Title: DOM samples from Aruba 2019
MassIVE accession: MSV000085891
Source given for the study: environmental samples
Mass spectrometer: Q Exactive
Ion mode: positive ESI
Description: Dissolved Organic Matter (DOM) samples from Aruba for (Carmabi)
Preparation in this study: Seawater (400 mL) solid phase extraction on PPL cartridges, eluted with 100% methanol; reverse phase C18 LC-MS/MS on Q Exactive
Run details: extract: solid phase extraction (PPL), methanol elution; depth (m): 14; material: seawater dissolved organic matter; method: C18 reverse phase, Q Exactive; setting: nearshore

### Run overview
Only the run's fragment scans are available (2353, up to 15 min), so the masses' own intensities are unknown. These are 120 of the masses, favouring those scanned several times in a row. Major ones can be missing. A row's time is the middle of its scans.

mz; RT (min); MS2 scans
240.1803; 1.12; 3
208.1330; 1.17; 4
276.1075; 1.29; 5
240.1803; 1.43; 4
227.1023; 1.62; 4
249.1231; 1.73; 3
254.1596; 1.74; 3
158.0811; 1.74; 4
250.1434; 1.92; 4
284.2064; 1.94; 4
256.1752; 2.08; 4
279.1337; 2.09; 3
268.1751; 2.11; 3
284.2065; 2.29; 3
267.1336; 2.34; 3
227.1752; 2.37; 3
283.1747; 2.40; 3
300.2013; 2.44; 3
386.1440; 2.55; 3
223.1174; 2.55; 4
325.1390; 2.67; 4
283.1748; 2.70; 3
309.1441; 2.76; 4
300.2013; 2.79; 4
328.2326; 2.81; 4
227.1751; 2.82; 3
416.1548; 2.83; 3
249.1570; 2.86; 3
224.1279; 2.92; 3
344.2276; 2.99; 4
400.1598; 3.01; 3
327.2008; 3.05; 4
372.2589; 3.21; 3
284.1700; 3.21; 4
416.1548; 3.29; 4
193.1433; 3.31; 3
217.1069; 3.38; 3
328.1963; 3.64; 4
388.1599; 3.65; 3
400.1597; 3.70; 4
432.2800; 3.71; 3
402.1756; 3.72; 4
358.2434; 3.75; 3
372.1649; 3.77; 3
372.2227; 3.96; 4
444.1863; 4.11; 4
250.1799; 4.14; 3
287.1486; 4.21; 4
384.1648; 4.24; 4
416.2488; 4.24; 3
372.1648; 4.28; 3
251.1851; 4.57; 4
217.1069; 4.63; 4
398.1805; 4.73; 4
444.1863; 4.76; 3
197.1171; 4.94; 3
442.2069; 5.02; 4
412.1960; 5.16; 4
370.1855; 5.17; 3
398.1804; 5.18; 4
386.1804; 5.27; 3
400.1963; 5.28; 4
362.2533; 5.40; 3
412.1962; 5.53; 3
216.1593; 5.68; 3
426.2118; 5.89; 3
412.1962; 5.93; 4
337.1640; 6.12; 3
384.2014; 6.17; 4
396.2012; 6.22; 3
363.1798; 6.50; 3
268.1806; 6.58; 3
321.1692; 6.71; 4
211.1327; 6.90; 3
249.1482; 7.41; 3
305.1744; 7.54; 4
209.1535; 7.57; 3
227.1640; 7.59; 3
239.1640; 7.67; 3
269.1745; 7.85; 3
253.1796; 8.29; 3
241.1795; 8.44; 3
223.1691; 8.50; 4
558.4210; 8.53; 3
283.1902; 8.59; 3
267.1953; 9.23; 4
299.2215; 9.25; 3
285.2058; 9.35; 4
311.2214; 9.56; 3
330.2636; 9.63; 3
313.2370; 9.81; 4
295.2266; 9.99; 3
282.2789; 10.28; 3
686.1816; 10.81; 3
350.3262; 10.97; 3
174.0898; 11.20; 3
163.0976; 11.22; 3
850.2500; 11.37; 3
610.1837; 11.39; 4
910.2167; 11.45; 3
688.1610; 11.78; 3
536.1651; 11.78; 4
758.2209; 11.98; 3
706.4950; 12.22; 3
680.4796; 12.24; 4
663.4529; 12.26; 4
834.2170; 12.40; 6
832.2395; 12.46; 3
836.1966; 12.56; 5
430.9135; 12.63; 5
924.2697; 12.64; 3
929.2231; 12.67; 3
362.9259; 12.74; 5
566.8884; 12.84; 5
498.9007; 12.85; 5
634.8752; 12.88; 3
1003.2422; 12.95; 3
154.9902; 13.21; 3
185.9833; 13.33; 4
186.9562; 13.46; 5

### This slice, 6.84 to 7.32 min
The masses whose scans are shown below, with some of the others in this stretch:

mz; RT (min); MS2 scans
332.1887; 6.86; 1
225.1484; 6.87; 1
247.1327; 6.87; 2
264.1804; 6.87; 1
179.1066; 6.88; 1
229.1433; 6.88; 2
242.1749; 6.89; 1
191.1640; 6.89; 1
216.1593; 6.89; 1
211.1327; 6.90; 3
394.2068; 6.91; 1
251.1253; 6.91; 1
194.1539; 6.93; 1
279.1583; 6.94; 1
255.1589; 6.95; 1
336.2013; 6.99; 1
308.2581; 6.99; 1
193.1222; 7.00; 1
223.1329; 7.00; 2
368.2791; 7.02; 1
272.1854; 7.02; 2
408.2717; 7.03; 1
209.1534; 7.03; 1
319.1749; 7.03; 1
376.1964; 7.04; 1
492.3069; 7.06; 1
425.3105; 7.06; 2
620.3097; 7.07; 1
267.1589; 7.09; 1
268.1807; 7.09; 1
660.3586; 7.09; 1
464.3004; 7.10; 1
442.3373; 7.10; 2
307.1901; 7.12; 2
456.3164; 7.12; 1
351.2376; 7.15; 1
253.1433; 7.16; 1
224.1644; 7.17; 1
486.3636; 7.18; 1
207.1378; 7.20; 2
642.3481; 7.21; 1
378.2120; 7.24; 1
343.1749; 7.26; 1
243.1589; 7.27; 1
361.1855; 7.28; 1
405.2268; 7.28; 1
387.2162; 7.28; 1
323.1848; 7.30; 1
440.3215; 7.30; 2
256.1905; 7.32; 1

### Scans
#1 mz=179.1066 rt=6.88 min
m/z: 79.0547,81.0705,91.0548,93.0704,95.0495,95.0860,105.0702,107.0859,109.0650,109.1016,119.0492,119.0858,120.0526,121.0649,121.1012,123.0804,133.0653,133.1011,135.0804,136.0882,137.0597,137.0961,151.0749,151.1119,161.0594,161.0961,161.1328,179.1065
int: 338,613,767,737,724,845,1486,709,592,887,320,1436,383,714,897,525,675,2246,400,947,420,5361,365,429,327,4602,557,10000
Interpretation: Composition C11H15O2+; not identified further. Confidence 1.00. Likely class: Organooxygen compounds.
Fragment ions: 179.1065 precursor; 161.0961 C11H13O+; 151.1119 C10H15O+; 151.0749 C9H11O2+; 137.0961 C9H13O+; 137.0597 C8H9O2+; 136.0882 C9H12O+•; 135.0804 C9H11O+; 133.1011 C10H13+; 133.0653 C9H9O+; 123.0804 C8H11O+; 121.1012 C9H13+; 121.0649 C8H9O+; 119.0858 C9H11+; 119.0492 C8H7O+; 109.1016 C8H13+; 109.0650 C7H9O+; 107.0859 C8H11+; 105.0702 C8H9+; 95.0860 C7H11+; 95.0495 C6H7O+; 93.0704 C7H9+; 91.0548 C7H7+; 81.0705 C6H9+; 79.0547 C6H7+

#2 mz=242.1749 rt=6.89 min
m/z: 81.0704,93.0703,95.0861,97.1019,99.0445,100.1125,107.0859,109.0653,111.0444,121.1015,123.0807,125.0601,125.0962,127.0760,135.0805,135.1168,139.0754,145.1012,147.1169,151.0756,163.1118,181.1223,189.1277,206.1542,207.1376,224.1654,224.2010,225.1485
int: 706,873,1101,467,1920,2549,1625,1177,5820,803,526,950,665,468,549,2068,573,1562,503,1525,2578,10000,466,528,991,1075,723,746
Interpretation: Composition C13H24NO3+; not identified further. Confidence 1.00.
Fragment ions: 225.1485 C13H21O3+; 224.1654 C13H22NO2+; 207.1376 C13H19O2+; 206.1542 C13H20NO+; 189.1277 C13H17O+; 181.1223 C11H17O2+; 163.1118 C11H15O+; 147.1169 C11H15+; 145.1012 C11H13+; 139.0754 C8H11O2+; 135.1168 C10H15+; 127.0760 C7H11O2+; 125.0962 C8H13O+; 125.0601 C7H9O2+; 123.0807 C8H11O+; 121.1015 C9H13+; 111.0444 C6H7O2+; 109.0653 C7H9O+; 107.0859 C8H11+; 100.1125 C6H14N+; 99.0445 C5H7O2+; 97.1019 C7H13+; 95.0861 C7H11+; 93.0703 C7H9+; 81.0704 C6H9+

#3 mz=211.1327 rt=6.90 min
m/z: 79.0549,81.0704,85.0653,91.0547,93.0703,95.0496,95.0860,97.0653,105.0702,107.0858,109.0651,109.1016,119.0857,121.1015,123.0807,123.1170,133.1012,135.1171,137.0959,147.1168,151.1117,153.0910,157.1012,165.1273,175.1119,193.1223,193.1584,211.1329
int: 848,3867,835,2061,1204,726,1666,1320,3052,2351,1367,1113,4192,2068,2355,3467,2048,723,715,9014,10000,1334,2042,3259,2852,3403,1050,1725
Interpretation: Composition C12H19O3+; not identified further. Confidence 1.00.
Fragment ions: 211.1329 precursor; 193.1223 C12H17O2+; 175.1119 C12H15O+; 165.1273 C11H17O+; 157.1012 C12H13+; 153.0910 C9H13O2+; 151.1117 C10H15O+; 147.1168 C11H15+; 137.0959 C9H13O+; 135.1171 C10H15+; 133.1012 C10H13+; 123.1170 C9H15+; 123.0807 C8H11O+; 121.1015 C9H13+; 119.0857 C9H11+; 109.1016 C8H13+; 109.0651 C7H9O+; 107.0858 C8H11+; 105.0702 C8H9+; 97.0653 C6H9O+; 95.0860 C7H11+; 95.0496 C6H7O+; 93.0703 C7H9+; 91.0547 C7H7+; 85.0653 C5H9O+; 81.0704 C6H9+; 79.0549 C6H7+

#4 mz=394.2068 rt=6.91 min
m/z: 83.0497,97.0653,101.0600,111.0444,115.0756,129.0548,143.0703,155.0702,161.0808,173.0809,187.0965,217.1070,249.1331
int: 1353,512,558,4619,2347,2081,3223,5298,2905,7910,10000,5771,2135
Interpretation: Likely formula C17H28O9 ([M+NH4]+, ion C17H32NO9+). Confidence 0.97. Likely class: Carboxylic acids and derivatives.
Ranked candidates for C17H28O9 [M+NH4]+: COC(=O)CCCCC(=O)OCCOCCOC(=O)CCCCC(=O)O (in silico) 14%; not listed 86%
Fragment ions: 249.1331 C11H21O6+; 217.1070 C10H17O5+; 187.0965 C9H15O4+; 173.0809 C8H13O4+; 161.0808 C7H13O4+; 155.0702 C8H11O3+; 143.0703 C7H11O3+; 129.0548 C6H9O3+; 115.0756 C6H11O2+; 111.0444 C6H7O2+; 101.0600 C5H9O2+; 97.0653 C6H9O+; 83.0497 C5H7O+

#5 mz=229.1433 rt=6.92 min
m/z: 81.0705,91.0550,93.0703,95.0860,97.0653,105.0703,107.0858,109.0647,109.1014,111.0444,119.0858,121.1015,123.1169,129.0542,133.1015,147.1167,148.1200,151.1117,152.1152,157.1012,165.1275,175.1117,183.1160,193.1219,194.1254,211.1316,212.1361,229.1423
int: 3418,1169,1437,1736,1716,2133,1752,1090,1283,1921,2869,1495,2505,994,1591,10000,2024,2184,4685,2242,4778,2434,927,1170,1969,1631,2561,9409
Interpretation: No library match. No confident formula. Neutral losses: 2 H2O to 193.1219, 3 H2O to 175.1117, CH2O2 + H2O to 165.1275. Low-mass fragments fit 165.1275 C11H17O+, 151.1117 C10H15O+, 123.1169 C9H15+, 121.1015 C9H13+, 111.0444 C6H7O2+, 109.1014 C8H13+, 109.0647 C7H9O+, 107.0858 C8H11+, 97.0653 C6H9O+, 95.0860 C7H11+, 93.0703 C7H9+, 81.0705 C6H9+.

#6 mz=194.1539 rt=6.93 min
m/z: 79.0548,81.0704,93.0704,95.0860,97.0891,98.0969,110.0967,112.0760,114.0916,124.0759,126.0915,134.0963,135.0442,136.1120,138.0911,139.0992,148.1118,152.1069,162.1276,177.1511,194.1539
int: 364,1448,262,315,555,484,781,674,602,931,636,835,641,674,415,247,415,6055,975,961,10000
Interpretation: Likely formula C12H19NO ([M+H]+, ion C12H20NO+). Confidence 0.84.
Fragment ions: 194.1539 precursor; 177.1511 C12H19N+•; 162.1276 C11H16N+; 152.1069 C9H14NO+; 148.1118 C10H14N+; 138.0911 C8H12NO+; 136.1120 C9H14N+; 134.0963 C9H12N+; 126.0915 C7H12NO+; 124.0759 C7H10NO+; 114.0916 C6H12NO+; 112.0760 C6H10NO+; 110.0967 C7H12N+; 98.0969 C6H12N+; 95.0860 C7H11+; 93.0704 C7H9+; 81.0704 C6H9+; 79.0548 C6H7+

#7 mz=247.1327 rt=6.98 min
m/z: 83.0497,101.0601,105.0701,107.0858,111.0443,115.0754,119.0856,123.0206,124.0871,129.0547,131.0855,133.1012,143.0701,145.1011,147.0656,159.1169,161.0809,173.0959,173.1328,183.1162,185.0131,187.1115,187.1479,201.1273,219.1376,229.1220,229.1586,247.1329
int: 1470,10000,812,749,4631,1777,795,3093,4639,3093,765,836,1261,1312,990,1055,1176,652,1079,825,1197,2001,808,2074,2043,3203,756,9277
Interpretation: Composition C15H19O3+; not identified further. Confidence 1.00.
Fragment ions: 247.1329 precursor; 229.1220 C15H17O2+; 219.1376 C14H19O2+; 201.1273 C14H17O+; 187.1115 C13H15O+; 183.1162 C14H15+; 173.1328 C13H17+; 173.0959 C12H13O+; 159.1169 C12H15+; 145.1011 C11H13+; 143.0701 C7H11O3+; 133.1012 C10H13+; 131.0855 C10H11+; 129.0547 C6H9O3+; 119.0856 C9H11+; 115.0754 C6H11O2+; 111.0443 C6H7O2+; 107.0858 C8H11+; 105.0701 C8H9+; 101.0601 C5H9O2+; 83.0497 C5H7O+

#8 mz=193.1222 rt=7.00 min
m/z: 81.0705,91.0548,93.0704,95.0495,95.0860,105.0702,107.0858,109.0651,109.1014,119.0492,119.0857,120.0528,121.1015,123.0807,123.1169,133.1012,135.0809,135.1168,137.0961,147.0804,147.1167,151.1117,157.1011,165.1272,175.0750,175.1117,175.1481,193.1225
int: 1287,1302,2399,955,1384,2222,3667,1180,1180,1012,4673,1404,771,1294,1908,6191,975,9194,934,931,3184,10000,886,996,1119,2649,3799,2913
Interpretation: Composition C12H17O2+; not identified further. Confidence 0.99.
Fragment ions: 193.1225 precursor; 175.1117 C12H15O+; 165.1272 C11H17O+; 157.1011 C12H13+; 151.1117 C10H15O+; 147.1167 C11H15+; 147.0804 C10H11O+; 137.0961 C9H13O+; 135.1168 C10H15+; 135.0809 C9H11O+; 133.1012 C10H13+; 123.1169 C9H15+; 123.0807 C8H11O+; 121.1015 C9H13+; 119.0857 C9H11+; 119.0492 C8H7O+; 109.1014 C8H13+; 109.0651 C7H9O+; 107.0858 C8H11+; 105.0702 C8H9+; 95.0860 C7H11+; 95.0495 C6H7O+; 93.0704 C7H9+; 91.0548 C7H7+; 81.0705 C6H9+

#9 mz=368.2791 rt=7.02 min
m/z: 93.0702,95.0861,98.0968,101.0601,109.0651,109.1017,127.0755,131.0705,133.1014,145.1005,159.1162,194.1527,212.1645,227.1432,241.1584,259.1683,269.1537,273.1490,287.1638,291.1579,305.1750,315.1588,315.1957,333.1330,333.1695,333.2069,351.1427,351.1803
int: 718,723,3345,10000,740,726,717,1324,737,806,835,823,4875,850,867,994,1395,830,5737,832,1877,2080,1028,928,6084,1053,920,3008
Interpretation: Composition C21H38NO4+; not identified further.

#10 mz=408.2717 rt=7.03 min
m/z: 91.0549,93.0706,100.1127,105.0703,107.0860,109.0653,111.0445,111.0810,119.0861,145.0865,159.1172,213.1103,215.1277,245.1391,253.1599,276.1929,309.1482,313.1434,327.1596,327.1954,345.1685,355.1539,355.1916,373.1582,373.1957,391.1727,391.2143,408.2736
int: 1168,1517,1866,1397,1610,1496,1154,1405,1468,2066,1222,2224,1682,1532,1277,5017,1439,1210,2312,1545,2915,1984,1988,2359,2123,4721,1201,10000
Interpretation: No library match. No confident formula. Low-mass fragments fit 159.1172 C12H15+, 145.0865 C7H13O3+, 119.0861 C9H11+, 111.0810 C7H11O+, 111.0445 C6H7O2+, 109.0653 C7H9O+, 107.0860 C8H11+, 105.0703 C8H9+, 100.1127 C6H14N+, 93.0706 C7H9+, 91.0549 C7H7+.

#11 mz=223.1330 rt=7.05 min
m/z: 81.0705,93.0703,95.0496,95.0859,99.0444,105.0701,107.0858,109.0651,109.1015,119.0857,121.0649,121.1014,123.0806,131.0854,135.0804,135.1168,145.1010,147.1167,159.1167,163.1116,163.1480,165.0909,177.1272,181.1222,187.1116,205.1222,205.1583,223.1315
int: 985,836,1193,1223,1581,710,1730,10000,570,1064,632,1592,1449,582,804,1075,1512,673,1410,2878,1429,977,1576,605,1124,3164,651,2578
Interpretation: Composition C13H19O3+; not identified further. Confidence 1.00.
Fragment ions: 223.1315 precursor; 205.1222 C13H17O2+; 187.1116 C13H15O+; 181.1222 C11H17O2+; 177.1272 C12H17O+; 165.0909 C10H13O2+; 163.1116 C11H15O+; 159.1167 C12H15+; 147.1167 C11H15+; 145.1010 C11H13+; 135.1168 C10H15+; 135.0804 C9H11O+; 131.0854 C10H11+; 123.0806 C8H11O+; 121.1014 C9H13+; 121.0649 C8H9O+; 119.0857 C9H11+; 109.1015 C8H13+; 109.0651 C7H9O+; 107.0858 C8H11+; 105.0701 C8H9+; 99.0444 C5H7O2+; 95.0859 C7H11+; 95.0496 C6H7O+; 93.0703 C7H9+; 81.0705 C6H9+

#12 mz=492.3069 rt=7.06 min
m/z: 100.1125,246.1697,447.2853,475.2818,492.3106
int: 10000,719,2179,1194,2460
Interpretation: Tentative composition C26H42N3O6+. Confidence 0.54.
Fragment ions: 492.3106 precursor; 475.2818 C26H39N2O6+; 447.2853 C25H39N2O5+; 246.1697 C12H24NO4+; 100.1125 C6H14N+

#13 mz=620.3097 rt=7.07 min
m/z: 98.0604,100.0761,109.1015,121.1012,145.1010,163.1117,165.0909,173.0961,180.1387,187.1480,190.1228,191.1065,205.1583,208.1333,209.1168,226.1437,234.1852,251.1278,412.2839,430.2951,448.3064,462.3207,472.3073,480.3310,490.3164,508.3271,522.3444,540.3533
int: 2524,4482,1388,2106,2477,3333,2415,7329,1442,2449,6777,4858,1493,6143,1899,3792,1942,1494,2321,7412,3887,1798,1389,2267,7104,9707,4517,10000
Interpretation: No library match. Formula candidates: C29H52NO9P2+, score 0.08. Neutral losses: SO3 to 540.3533. Low-mass fragments fit 163.1117 C11H15O+, 145.1010 C11H13+, 121.1012 C9H13+, 109.1015 C8H13+, 100.0761 C5H10NO+, 98.0604 C5H8NO+.

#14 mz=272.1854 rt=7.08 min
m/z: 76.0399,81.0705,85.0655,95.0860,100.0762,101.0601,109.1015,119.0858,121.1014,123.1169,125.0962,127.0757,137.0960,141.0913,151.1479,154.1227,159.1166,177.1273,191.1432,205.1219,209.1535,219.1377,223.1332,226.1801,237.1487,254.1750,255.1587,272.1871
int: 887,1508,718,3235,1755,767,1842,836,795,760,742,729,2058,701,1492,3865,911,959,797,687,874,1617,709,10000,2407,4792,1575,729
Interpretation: Likely formula C14H25NO4 ([M+H]+, ion C14H26NO4+). Confidence 0.78.
Fragment ions: 272.1871 precursor; 255.1587 C14H23O4+; 254.1750 C14H24NO3+; 237.1487 C14H21O3+; 226.1801 C13H24NO2+; 223.1332 C13H19O3+; 219.1377 C14H19O2+; 209.1535 C13H21O2+; 205.1219 C13H17O2+; 191.1432 C13H19O+; 177.1273 C12H17O+; 159.1166 C12H15+; 154.1227 C9H16NO+; 151.1479 C11H19+; 141.0913 C8H13O2+; 137.0960 C9H13O+; 127.0757 C7H11O2+; 125.0962 C8H13O+; 123.1169 C9H15+; 121.1014 C9H13+; 119.0858 C9H11+; 109.1015 C8H13+; 101.0601 C5H9O2+; 100.0762 C5H10NO+; 95.0860 C7H11+; 85.0655 C5H9O+; 81.0705 C6H9+; 76.0399 C2H6NO2+

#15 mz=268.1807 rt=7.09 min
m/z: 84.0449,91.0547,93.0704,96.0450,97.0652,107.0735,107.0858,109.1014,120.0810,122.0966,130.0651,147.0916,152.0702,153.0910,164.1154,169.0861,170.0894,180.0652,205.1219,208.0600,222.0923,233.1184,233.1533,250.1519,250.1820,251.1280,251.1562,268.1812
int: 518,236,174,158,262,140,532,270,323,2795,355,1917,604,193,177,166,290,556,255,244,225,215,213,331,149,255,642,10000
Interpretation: Likely formula C17H21N3 ([M+H]+, ion C17H22N3+). Confidence 0.94.
Fragment ions: 268.1812 precursor; 147.0916 C9H11N2+; 130.0651 C9H8N+; 122.0966 C8H12N+; 120.0810 C8H10N+; 109.1014 C8H13+; 107.0858 C8H11+; 93.0704 C7H9+; 91.0547 C7H7+

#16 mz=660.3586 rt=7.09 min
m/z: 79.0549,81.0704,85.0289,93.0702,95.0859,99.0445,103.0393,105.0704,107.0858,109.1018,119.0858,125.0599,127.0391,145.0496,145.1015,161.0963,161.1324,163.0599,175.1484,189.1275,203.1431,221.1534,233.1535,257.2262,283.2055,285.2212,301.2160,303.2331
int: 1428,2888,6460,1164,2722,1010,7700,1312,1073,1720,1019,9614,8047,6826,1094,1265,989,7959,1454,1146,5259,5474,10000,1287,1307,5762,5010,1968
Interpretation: Likely formula C32H50O13 ([M+NH4]+, ion C32H54NO13+). Confidence 0.82.
Fragment ions: 303.2331 C20H31O2+; 301.2160 C20H29O2+; 285.2212 C20H29O+; 283.2055 C20H27O+; 257.2262 C19H29+; 233.1535 C15H21O2+; 221.1534 C14H21O2+; 203.1431 C14H19O+; 189.1275 C13H17O+; 175.1484 C13H19+; 163.0599 C6H11O5+; 161.1324 C12H17+; 161.0963 C11H13O+; 145.1015 C11H13+; 145.0496 C6H9O4+; 127.0391 C6H7O3+; 125.0599 C7H9O2+; 119.0858 C9H11+; 109.1018 C8H13+; 107.0858 C8H11+; 105.0704 C8H9+; 103.0393 C4H7O3+; 99.0445 C5H7O2+; 95.0859 C7H11+; 93.0702 C7H9+; 85.0289 C4H5O2+; 81.0704 C6H9+; 79.0549 C6H7+

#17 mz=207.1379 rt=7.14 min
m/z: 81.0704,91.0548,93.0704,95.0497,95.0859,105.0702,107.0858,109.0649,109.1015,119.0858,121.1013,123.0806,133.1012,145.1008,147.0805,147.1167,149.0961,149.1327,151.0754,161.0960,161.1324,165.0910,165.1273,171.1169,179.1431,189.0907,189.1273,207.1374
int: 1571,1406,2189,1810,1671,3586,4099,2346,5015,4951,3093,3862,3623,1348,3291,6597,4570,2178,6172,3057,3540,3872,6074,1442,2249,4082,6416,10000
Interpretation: Composition C13H19O2+; not identified further. Confidence 1.00.
Fragment ions: 207.1374 precursor; 189.1273 C13H17O+; 179.1431 C12H19O+; 171.1169 C13H15+; 165.1273 C11H17O+; 165.0910 C10H13O2+; 161.1324 C12H17+; 161.0960 C11H13O+; 151.0754 C9H11O2+; 149.1327 C11H17+; 149.0961 C10H13O+; 147.1167 C11H15+; 147.0805 C10H11O+; 145.1008 C11H13+; 133.1012 C10H13+; 123.0806 C8H11O+; 121.1013 C9H13+; 119.0858 C9H11+; 109.1015 C8H13+; 109.0649 C7H9O+; 107.0858 C8H11+; 105.0702 C8H9+; 95.0859 C7H11+; 95.0497 C6H7O+; 93.0704 C7H9+; 91.0548 C7H7+; 81.0704 C6H9+

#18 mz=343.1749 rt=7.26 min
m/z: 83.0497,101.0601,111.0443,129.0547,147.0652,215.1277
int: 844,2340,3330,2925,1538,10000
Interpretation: Composition C17H27O7+; not identified further. Confidence 0.96.
Fragment ions: 215.1277 C11H19O4+; 147.0652 C6H11O4+; 129.0547 C6H9O3+; 111.0443 C6H7O2+; 101.0601 C5H9O2+; 83.0497 C5H7O+

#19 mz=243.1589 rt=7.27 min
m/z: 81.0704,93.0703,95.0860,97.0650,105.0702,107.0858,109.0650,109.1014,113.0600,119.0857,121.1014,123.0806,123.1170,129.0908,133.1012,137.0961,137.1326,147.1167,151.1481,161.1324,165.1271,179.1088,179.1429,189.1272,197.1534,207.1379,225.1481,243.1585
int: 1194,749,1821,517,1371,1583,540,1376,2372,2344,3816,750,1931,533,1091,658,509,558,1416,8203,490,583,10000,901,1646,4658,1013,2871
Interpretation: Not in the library, but it fragments like Dodecanedioic acid (O=C(O)CCCCCCCCCCC(=O)O) offset by +12.0000 = +C. 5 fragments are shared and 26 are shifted. Formula C13H22O4, [M+H]+. The link is tentative.
Fragment ions: 243.1585 precursor; 225.1481 C13H21O3+; 207.1379 C13H19O2+; 197.1534 C12H21O2+; 189.1272 C13H17O+; 179.1429 C12H19O+; 161.1324 C12H17+; 147.1167 C11H15+; 137.1326 C10H17+; 137.0961 C9H13O+; 133.1012 C10H13+; 129.0908 C7H13O2+; 123.1170 C9H15+; 123.0806 C8H11O+; 121.1014 C9H13+; 119.0857 C9H11+; 113.0600 C6H9O2+; 109.1014 C8H13+; 109.0650 C7H9O+; 107.0858 C8H11+; 105.0702 C8H9+; 97.0650 C6H9O+; 95.0860 C7H11+; 93.0703 C7H9+; 81.0704 C6H9+

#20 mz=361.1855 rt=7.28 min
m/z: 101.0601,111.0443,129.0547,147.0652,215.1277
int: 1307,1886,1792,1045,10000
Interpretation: Composition C17H29O8+; not identified further. Confidence 0.98. Likely class: Carboxylic acids and derivatives.
Fragment ions: 215.1277 C11H19O4+; 147.0652 C6H11O4+; 129.0547 C6H9O3+; 111.0443 C6H7O2+; 101.0601 C5H9O2+

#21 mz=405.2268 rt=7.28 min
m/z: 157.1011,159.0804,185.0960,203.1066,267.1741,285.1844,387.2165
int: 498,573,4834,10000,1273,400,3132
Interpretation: Composition C23H33O6+; not identified further. Confidence 1.00.
Fragment ions: 387.2165 C23H31O5+; 285.1844 C19H25O2+; 267.1741 C19H23O+; 203.1066 C13H15O2+; 185.0960 C13H13O+; 159.0804 C11H11O+; 157.1011 C12H13+

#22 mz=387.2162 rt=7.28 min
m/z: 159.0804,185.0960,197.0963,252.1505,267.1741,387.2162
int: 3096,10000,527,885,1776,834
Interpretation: Composition C23H31O5+; not identified further. Confidence 0.99.
Fragment ions: 387.2162 precursor; 267.1741 C19H23O+; 197.0963 C14H13O+; 185.0960 C13H13O+; 159.0804 C11H11O+

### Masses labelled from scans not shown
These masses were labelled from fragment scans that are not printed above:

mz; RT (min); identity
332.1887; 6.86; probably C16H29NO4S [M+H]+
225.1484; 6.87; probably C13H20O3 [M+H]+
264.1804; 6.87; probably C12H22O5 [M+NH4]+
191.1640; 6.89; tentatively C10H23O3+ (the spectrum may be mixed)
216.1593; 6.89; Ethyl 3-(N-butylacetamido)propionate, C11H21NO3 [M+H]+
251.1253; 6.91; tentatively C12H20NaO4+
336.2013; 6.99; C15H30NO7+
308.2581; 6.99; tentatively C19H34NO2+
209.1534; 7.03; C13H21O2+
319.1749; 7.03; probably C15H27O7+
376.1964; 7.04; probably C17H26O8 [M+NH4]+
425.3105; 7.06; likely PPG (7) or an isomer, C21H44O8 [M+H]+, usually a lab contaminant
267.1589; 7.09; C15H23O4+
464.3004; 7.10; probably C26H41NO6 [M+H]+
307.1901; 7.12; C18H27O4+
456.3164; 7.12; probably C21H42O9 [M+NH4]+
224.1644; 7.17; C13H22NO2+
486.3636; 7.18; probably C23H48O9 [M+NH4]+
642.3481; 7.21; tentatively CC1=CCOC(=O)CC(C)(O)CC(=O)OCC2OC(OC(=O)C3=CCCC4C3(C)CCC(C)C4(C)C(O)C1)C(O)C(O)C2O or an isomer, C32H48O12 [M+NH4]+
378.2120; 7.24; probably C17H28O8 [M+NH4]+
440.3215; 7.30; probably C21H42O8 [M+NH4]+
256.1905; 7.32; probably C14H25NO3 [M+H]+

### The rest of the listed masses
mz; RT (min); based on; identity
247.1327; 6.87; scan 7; C15H19O3+
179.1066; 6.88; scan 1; C11H15O2+
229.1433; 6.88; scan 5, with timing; probably [M+H-H2O]+ of the molecule that gives 264.1804 (C12H22O5)
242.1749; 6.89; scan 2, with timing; probably [M+NH4]+ of the molecule that gives 225.1484 (C13H20O3)
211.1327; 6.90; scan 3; C12H19O3+
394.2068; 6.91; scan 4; probably C17H28O9 [M+NH4]+
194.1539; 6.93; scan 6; probably C12H19NO [M+H]+
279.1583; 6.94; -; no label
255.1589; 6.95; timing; probably [M+H-NH3]+ of the molecule that gives 272.1854 (C14H25NO4)
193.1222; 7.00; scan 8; C12H17O2+
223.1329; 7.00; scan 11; C13H19O3+
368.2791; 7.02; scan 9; probably C21H38NO4+
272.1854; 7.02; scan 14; probably C14H25NO4 [M+H]+
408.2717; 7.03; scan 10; no label
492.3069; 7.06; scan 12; tentatively C26H42N3O6+
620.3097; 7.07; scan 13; no label
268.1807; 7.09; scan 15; probably C17H21N3 [M+H]+
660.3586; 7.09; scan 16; probably C32H50O13 [M+NH4]+
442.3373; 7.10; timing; probably [M+NH4]+ of the molecule that gives 425.3105 (likely PPG (7) or an isomer), usually a lab contaminant
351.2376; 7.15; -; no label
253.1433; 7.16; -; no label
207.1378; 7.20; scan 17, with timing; probably [M+H-2H2O]+ of the molecule that gives 243.1589 (C13H22O4)
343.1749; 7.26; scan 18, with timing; probably [M+H-H2O]+ of the molecule that gives 378.2120 (C17H28O8)
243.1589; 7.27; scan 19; probably C13H22O4 [M+H]+
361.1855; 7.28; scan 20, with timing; probably [M+H]+ of the molecule that gives 378.2120 (C17H28O8)
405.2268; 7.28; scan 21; C23H33O6+
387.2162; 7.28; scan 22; C23H31O5+
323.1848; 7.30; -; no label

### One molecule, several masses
- At 6.87 min, 2 masses probably come from one molecule, C13H20O3: 225.1484 [M+H]+ and 242.1749 [M+NH4]+.
- At 6.87 min, 2 masses probably come from one molecule, C12H22O5: 264.1804 [M+NH4]+ and 229.1433 [M+H-H2O]+.
- At 7.02 min, 2 masses probably come from one molecule, C14H25NO4: 272.1854 [M+H]+ and 255.1589 [M+H-NH3]+.
- At 7.06 min, 2 masses probably come from one molecule, likely PPG (7) or an isomer (C21H44O8), usually a lab contaminant: 425.3105 [M+H]+ and 442.3373 [M+NH4]+.
- At 7.24 min, 3 masses probably come from one molecule, C17H28O8: 378.2120 [M+NH4]+, 361.1855 [M+H]+ and 343.1749 [M+H-H2O]+.
- At 7.27 min, 2 masses probably come from one molecule, C13H22O4: 243.1589 [M+H]+ and 207.1378 [M+H-2H2O]+.